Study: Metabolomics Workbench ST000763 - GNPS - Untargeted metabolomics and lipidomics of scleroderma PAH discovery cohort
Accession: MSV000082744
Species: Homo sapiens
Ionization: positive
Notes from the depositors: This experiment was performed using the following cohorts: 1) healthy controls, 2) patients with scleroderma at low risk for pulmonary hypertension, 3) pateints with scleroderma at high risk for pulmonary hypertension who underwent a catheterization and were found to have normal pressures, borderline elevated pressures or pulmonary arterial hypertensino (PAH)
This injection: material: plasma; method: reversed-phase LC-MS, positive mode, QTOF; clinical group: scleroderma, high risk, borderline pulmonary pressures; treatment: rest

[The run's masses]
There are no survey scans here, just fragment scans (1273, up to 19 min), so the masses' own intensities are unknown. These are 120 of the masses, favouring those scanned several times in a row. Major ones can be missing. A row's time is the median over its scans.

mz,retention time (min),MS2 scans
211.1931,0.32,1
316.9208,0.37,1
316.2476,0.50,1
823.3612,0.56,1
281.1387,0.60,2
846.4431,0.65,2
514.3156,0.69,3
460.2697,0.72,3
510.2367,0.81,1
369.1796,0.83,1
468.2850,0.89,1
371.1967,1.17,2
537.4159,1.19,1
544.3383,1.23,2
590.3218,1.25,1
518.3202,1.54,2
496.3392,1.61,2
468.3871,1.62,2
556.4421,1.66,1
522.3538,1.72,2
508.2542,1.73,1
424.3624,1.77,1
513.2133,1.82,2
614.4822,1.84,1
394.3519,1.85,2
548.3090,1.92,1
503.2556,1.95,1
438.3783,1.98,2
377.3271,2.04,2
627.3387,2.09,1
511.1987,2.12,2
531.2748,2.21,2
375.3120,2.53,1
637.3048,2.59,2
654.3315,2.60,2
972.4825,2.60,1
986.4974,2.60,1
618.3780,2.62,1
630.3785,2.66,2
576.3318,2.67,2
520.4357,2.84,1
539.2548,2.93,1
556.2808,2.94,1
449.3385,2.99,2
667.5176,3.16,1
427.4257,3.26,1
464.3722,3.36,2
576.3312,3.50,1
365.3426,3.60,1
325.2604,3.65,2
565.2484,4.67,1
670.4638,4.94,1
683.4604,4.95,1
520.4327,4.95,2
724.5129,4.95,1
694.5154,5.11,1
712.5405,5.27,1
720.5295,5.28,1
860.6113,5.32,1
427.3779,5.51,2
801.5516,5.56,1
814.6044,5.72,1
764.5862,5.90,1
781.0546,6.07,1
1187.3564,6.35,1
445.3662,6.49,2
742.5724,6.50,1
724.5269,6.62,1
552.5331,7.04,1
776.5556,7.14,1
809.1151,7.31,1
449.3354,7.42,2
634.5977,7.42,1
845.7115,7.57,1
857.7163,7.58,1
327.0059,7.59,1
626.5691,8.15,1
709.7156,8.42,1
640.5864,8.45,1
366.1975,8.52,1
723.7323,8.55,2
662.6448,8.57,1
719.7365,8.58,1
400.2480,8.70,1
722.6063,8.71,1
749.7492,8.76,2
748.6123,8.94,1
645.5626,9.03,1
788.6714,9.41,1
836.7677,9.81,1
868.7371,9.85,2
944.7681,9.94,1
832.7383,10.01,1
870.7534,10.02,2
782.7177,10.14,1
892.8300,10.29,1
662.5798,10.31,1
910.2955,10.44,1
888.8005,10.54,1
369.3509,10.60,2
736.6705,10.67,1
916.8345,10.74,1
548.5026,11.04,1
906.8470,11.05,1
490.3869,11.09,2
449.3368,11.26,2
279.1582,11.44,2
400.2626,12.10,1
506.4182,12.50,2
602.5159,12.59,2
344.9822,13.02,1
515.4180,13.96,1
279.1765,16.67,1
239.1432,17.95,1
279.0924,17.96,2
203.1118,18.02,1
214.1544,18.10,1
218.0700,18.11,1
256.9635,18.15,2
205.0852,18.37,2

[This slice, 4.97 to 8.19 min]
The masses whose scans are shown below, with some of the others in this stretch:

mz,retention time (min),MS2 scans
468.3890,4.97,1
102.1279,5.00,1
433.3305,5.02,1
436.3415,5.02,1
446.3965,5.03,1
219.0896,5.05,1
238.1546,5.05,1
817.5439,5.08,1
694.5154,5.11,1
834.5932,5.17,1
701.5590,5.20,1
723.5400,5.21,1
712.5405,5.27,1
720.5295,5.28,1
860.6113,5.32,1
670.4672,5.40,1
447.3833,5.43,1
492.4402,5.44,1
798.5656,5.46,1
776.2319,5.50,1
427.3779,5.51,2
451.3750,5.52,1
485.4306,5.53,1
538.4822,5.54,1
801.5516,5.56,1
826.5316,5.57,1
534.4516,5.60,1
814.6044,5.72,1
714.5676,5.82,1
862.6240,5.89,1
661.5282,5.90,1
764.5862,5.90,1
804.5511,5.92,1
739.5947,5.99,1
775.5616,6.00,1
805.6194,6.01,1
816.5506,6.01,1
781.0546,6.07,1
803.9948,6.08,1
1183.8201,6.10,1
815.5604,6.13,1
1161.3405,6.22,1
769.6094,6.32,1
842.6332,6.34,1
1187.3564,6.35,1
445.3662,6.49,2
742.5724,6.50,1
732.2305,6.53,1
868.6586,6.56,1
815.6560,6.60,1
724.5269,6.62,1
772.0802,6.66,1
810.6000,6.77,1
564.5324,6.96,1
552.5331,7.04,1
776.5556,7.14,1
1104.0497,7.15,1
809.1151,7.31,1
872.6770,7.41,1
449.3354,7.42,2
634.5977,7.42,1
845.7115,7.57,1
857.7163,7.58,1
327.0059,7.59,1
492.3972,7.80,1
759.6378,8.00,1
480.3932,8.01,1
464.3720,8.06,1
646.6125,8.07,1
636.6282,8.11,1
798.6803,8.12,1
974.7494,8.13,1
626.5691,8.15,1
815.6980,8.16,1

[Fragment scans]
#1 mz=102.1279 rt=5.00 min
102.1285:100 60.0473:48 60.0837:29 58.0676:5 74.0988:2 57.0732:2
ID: Tentative composition C6H16N+.

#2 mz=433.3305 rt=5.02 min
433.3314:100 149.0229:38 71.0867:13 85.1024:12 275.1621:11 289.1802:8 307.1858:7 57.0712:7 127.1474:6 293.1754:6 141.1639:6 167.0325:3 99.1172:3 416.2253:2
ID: Ion C27H45O4+, likely [M+H]+ of C27H44O4; structure open. Likely class: Benzene and substituted derivatives. This scan alone may not settle the call.
Candidates for C27H44O4 [M+H]+, with the chance of each: 0.13 2-O-decyl 1-O-nonyl benzene-1,2-dicarboxylate, CCCCCCCCCCOC(=O)c1ccccc1C(=O)OCCCCCCCCC; 0.87 something else
Peak formulas, by exact mass: m/z 99.1172 C7H15+; m/z 127.1474 C9H19+; m/z 141.1639 C10H21+; m/z 149.0229 C8H5O3+; m/z 289.1802 C18H25O3+; m/z 293.1754 C17H25O4+; m/z 433.3314 C27H45O4+ precursor

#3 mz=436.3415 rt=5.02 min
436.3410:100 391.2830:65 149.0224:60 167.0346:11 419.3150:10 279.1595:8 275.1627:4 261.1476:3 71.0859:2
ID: Tentative composition C26H46NO4+. This scan alone may not settle the call.
Candidates for C26H42O4 [M+NH4]+, with the chance of each: 0.14 Dinonyl phthalate, CCCCCCCCCOC(=O)c1ccccc1C(=O)OCCCCCCCCC; 0.09 Octyl decyl phthalate, CCCCCCCCCCOC(=O)c1ccccc1C(=O)OCCCCCCCC; 0.05 1-O-heptyl 2-O-undecyl benzene-1,2-dicarboxylate, CCCCCCCCCCCOC(=O)c1ccccc1C(=O)OCCCCCCC; 0.03 2-octadecoxycarbonylbenzoic acid, CCCCCCCCCCCCCCCCCCOC(=O)c1ccccc1C(=O)O; 0.69 something else
Peak formulas, by exact mass: m/z 167.0346 C8H7O4+; m/z 279.1595 C16H23O4+; m/z 391.2830 C24H39O4+; m/z 419.3150 C26H43O4+; m/z 436.3410 C26H46NO4+ precursor

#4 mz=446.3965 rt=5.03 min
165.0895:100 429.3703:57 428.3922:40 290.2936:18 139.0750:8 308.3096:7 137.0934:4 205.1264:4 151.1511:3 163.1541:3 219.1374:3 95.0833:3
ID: Tentative composition C29H52NO2+. Another ion of the same compound would help confirm this.

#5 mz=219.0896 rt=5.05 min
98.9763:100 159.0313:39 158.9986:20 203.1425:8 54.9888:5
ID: Reads as metal adduct ion.

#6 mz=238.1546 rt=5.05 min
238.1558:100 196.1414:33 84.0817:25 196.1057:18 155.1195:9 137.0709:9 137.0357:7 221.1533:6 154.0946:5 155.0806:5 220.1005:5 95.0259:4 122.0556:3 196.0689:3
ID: Tentative composition C12H20N3O2+. This scan alone may not settle the call.

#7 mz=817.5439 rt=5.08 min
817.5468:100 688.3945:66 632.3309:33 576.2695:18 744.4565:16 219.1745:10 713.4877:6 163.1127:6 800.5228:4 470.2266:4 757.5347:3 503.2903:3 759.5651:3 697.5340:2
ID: Tentative composition C48H73N4O7+. This scan alone may not settle the call.
Peak formulas, by exact mass: m/z 163.1127 C11H15O+; m/z 219.1745 C15H23O+; m/z 470.2266 C25H32N3O6+; m/z 503.2903 C31H39N2O4+; m/z 576.2695 C32H38N3O7+; m/z 632.3309 C36H46N3O7+; m/z 688.3945 C40H54N3O7+; m/z 744.4565 C44H62N3O7+; m/z 800.5228 C48H70N3O7+; m/z 817.5468 C48H73N4O7+ precursor

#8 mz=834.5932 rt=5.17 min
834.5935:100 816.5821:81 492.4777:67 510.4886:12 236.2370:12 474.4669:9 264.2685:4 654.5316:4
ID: A weak lead: Hex2Cer 32:1;O2, C44H83NO13, [M+H]+.
Peak formulas, by exact mass: m/z 236.2370 C16H30N+; m/z 264.2685 C18H34N+; m/z 474.4669 C32H60NO+; m/z 492.4777 C32H62NO2+; m/z 510.4886 C32H64NO3+; m/z 654.5316 C38H72NO7+; m/z 816.5821 C44H82NO12+; m/z 834.5935 C44H84NO13+ precursor

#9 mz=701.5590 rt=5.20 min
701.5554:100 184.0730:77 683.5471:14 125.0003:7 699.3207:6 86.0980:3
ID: [M+H]+ of SM 34:2;O2, C39H77N2O6P (rule-based lipid annotation).
Peak formulas, by exact mass: m/z 125.0003 C2H6O4P+; m/z 184.0730 C5H15NO4P+; m/z 683.5471 C39H76N2O5P+; m/z 701.5554 C39H78N2O6P+ precursor

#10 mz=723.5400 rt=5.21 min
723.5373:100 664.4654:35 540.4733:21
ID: Comes out with scan 9, and the two masses fit one molecule, C39H77N2O6P, as [M+H]+ there and [M+Na]+ here. A weak lead: SM 34:2;O2, C39H77N2O6P, [M+Na]+.
Peak formulas, by exact mass: m/z 664.4654 C36H68NNaO6P+; m/z 723.5373 C39H77N2NaO6P+ precursor

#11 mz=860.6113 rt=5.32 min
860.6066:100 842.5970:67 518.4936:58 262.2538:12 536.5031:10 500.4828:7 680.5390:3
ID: A weak lead: Hex2Cer 34:2;O2, C46H85NO13, [M+H]+.
Peak formulas, by exact mass: m/z 262.2538 C18H32N+; m/z 500.4828 C34H62NO+; m/z 518.4936 C34H64NO2+; m/z 536.5031 C34H66NO3+; m/z 842.5970 C46H84NO12+; m/z 860.6066 C46H86NO13+ precursor

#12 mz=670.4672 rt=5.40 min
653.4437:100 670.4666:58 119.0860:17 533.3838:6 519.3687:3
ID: Ion C40H64NO7+, likely [M+NH4]+ of C40H60O7; structure open.
Peak formulas, by exact mass: m/z 119.0860 C9H11+; m/z 533.3838 C32H53O6+; m/z 653.4437 C40H61O7+; m/z 670.4666 C40H64NO7+ precursor

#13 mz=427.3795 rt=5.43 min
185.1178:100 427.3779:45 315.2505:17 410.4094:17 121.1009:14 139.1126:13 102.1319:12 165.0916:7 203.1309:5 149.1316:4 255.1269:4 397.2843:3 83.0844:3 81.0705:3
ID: Ion C26H51O4+, likely [M+H]+ of C26H50O4; structure open. This scan alone may not settle the call.
Peak formulas, by exact mass: m/z 121.1009 C9H13+; m/z 139.1126 C9H15O+; m/z 149.1316 C11H17+; m/z 165.0916 C10H13O2+; m/z 185.1178 C10H17O3+; m/z 427.3779 C26H51O4+ precursor

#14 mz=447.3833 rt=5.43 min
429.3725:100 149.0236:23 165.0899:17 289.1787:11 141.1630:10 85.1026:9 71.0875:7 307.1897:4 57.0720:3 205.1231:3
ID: Tentatively Tocopherylquinone, CC1=C(C)C(=O)C(CCC(C)(O)CCCC(C)CCCC(C)CCCC(C)C)=C(C)C1=O or a related isomer (C29H50O3, [M+H]+).
Peak formulas, by exact mass: m/z 141.1630 C10H21+; m/z 429.3725 C29H49O2+

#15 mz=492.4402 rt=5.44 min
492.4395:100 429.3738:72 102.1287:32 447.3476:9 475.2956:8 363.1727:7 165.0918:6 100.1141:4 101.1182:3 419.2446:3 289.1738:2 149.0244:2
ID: Tentative composition C31H58NO3+. This scan alone may not settle the call.
Peak formulas, by exact mass: m/z 165.0918 C10H13O2+; m/z 429.3738 C29H49O2+; m/z 492.4395 C31H58NO3+ precursor

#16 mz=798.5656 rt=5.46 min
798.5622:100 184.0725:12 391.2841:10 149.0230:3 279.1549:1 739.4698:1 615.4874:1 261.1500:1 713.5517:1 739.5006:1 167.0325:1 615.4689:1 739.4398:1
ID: Likely the lipid PC 36:4;O (C44H80NO9P, [M+H]+).
Peak formulas, by exact mass: m/z 149.0230 C8H5O3+; m/z 184.0725 C5H15NO4P+; m/z 261.1500 C16H21O3+; m/z 391.2841 C24H39O4+; m/z 798.5622 C44H81NO9P+ precursor

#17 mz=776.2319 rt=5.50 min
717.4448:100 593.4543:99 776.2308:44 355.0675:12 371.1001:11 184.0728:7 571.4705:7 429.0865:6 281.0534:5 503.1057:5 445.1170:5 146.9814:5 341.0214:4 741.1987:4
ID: Reads as siloxane background ion. This scan alone may not settle the call.

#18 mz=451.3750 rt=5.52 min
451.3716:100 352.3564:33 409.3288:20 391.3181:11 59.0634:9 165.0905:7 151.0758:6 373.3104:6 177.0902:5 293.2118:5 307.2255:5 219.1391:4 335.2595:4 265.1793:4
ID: Neutral losses: C3H6 to 409.3288.

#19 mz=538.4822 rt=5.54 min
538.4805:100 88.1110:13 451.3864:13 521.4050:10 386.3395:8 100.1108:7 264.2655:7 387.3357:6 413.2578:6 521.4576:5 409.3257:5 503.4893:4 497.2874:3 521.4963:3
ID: Tentative composition C33H64NO4+.

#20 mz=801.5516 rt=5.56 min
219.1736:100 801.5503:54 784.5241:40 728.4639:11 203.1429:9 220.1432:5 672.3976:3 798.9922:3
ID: [M+NH4]+ of C48H69N3O6; best candidate, uncertain: Irganox 3114, CC(C)(C)c1cc(Cn2c(=O)n(Cc3cc(C(C)(C)C)c(O)c(C(C)(C)C)c3)c(=O)n(Cc3cc(C(C)(C)C)c(O)c(C(C)(C)C)c3)c2=O)cc(C(C)(C)C)c1O.
Candidates for C48H69N3O6 [M+NH4]+, with the chance of each: 0.66 Irganox 3114, CC(C)(C)c1cc(Cn2c(=O)n(Cc3cc(C(C)(C)C)c(O)c(C(C)(C)C)c3)c(=O)n(Cc3cc(C(C)(C)C)c(O)c(C(C)(C)C)c3)c2=O)cc(C(C)(C)C)c1O; 0.34 something else
Peak formulas, by exact mass: m/z 203.1429 C14H19O+; m/z 219.1736 C15H23O+; m/z 220.1432 C12H18N3O+; m/z 728.4639 C44H62N3O6+; m/z 784.5241 C48H70N3O6+; m/z 801.5503 C48H73N4O6+ precursor

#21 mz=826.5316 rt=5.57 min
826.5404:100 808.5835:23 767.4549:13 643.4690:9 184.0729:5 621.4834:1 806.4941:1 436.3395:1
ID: Ion formula C46H78NNaO8P+; adduct and structure open.

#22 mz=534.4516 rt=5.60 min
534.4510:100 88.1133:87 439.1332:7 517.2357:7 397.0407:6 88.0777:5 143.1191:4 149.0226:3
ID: Tentative composition C33H60NO4+. This scan alone may not settle the call.

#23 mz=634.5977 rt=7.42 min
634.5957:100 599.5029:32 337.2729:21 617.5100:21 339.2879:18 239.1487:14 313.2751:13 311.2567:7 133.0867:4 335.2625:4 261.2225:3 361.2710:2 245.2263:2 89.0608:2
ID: Low-mass fragments fit 133.0867 C6H13O3+, 89.0608 C4H9O2+.

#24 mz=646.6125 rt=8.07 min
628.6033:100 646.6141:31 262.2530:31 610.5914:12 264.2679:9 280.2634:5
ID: Ion formula C42H80NO3+; adduct and structure open. Likely class: Sphingolipids.
Peak formulas, by exact mass: m/z 262.2530 C18H32N+; m/z 264.2679 C18H34N+; m/z 280.2634 C18H34NO+; m/z 610.5914 C42H76NO+; m/z 628.6033 C42H78NO2+; m/z 646.6141 C42H80NO3+ precursor

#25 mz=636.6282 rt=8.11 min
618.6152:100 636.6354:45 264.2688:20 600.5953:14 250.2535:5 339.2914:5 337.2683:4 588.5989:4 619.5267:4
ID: Ion C41H82NO3+, likely [M+H]+ of C41H81NO3; structure open.
Peak formulas, by exact mass: m/z 250.2535 C17H32N+; m/z 264.2688 C18H34N+; m/z 339.2914 C21H39O3+; m/z 618.6152 C41H80NO2+; m/z 636.6354 C41H82NO3+ precursor

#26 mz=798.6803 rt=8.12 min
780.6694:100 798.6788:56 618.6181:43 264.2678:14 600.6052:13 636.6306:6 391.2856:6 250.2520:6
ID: Ion C47H92NO8+, likely [M+H]+ of C47H91NO8; structure open. Likely class: Sphingolipids.
Peak formulas, by exact mass: m/z 250.2520 C17H32N+; m/z 264.2678 C18H34N+; m/z 391.2856 C24H39O4+; m/z 600.6052 C41H78NO+; m/z 618.6181 C41H80NO2+; m/z 636.6306 C41H82NO3+; m/z 780.6694 C47H90NO7+; m/z 798.6788 C47H92NO8+ precursor

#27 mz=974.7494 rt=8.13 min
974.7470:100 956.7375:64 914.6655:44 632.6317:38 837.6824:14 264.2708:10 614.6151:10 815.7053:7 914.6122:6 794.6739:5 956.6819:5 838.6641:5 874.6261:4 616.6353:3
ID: Ion C54H104NO13+, likely [M+H]+ of C54H103NO13; structure open.
Peak formulas, by exact mass: m/z 632.6317 C42H82NO2+; m/z 794.6739 C44H92NO10+; m/z 815.7053 C51H93NO6+•; m/z 837.6824 C50H93O9+; m/z 838.6641 C45H92NO12+; m/z 874.6261 C47H88NO13+; m/z 914.6655 C51H94O13+•; m/z 956.7375 C54H102NO12+; m/z 974.7470 C54H104NO13+ precursor

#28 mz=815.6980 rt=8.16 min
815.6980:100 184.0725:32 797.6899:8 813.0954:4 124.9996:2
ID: sphingomyelin; SM 42:1;O2; C47H95N2O6P; [M+H]+.
Peak formulas, by exact mass: m/z 124.9996 C2H6O4P+; m/z 184.0725 C5H15NO4P+; m/z 797.6899 C47H94N2O5P+; m/z 815.6980 C47H96N2O6P+ precursor

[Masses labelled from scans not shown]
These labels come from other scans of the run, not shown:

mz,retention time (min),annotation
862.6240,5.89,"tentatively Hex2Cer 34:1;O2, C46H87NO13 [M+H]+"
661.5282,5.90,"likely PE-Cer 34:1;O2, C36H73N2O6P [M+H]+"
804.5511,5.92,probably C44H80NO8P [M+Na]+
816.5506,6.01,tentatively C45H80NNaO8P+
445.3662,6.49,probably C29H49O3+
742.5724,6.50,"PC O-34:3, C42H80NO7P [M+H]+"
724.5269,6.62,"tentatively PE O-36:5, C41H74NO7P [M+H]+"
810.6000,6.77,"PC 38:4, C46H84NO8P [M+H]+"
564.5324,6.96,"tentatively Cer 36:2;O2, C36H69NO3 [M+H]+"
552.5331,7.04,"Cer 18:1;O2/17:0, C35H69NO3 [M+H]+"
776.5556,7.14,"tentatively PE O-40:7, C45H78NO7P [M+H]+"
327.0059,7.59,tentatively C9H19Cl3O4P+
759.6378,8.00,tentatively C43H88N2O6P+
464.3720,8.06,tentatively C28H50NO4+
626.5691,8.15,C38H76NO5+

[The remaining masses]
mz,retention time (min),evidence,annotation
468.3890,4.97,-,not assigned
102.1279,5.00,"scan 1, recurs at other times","tentatively C6H16N+ (perhaps background, or a peak's tail)"
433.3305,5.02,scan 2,probably C27H44O4 [M+H]+
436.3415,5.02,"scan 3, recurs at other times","tentatively C26H46NO4+ (perhaps background, or a peak's tail)"
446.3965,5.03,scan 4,tentatively C29H52NO2+
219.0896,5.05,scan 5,probably a metal adduct ion
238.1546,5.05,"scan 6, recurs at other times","tentatively C12H20N3O2+ (perhaps background, or a peak's tail)"
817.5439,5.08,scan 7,tentatively C48H73N4O7+
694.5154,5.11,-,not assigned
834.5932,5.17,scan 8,"tentatively Hex2Cer 32:1;O2, C44H83NO13 [M+H]+"
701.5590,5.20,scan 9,"SM 34:2;O2, C39H77N2O6P [M+H]+"
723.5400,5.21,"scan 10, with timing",probably [M+Na]+ of the molecule that gives 701.5590 (SM 34:2;O2)
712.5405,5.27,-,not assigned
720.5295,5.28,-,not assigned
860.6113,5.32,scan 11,"tentatively Hex2Cer 34:2;O2, C46H85NO13 [M+H]+"
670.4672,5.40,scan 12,probably C40H60O7 [M+NH4]+
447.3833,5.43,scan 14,"tentatively Tocopherylquinone or an isomer, C29H50O3 [M+H]+"
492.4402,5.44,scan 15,tentatively C31H58NO3+
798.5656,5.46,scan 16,"likely PC 36:4;O, C44H80NO9P [M+H]+"
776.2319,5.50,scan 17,probably a siloxane background ion
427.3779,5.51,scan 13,probably C26H50O4 [M+H]+
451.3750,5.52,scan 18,not assigned
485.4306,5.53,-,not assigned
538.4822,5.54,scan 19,tentatively C33H64NO4+
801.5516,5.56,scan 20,"tentatively Irganox 3114, C48H69N3O6 [M+NH4]+, usually a lab contaminant"
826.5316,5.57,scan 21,probably C46H78NNaO8P+
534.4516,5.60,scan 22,tentatively C33H60NO4+
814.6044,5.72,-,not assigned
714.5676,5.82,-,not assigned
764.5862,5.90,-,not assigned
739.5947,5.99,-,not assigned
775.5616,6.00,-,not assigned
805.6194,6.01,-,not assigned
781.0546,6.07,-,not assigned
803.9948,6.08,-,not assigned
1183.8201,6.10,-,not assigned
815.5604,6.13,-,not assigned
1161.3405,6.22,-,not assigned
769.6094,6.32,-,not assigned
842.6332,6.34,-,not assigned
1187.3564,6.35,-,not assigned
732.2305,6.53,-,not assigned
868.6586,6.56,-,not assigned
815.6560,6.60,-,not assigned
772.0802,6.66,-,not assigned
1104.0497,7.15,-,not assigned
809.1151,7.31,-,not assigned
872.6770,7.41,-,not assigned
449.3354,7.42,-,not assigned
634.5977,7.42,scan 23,not assigned
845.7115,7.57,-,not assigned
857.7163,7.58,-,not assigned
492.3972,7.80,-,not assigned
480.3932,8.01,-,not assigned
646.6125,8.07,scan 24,C42H80NO3+
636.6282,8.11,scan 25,probably C41H81NO3 [M+H]+
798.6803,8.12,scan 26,probably C47H91NO8 [M+H]+
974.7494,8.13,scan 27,probably C54H103NO13 [M+H]+
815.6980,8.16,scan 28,"SM 42:1;O2, C47H95N2O6P [M+H]+"

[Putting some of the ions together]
- At 5.20 min, 2 masses probably come from one molecule, SM 34:2;O2 (C39H77N2O6P): 701.5590 [M+H]+ and 723.5400 [M+Na]+.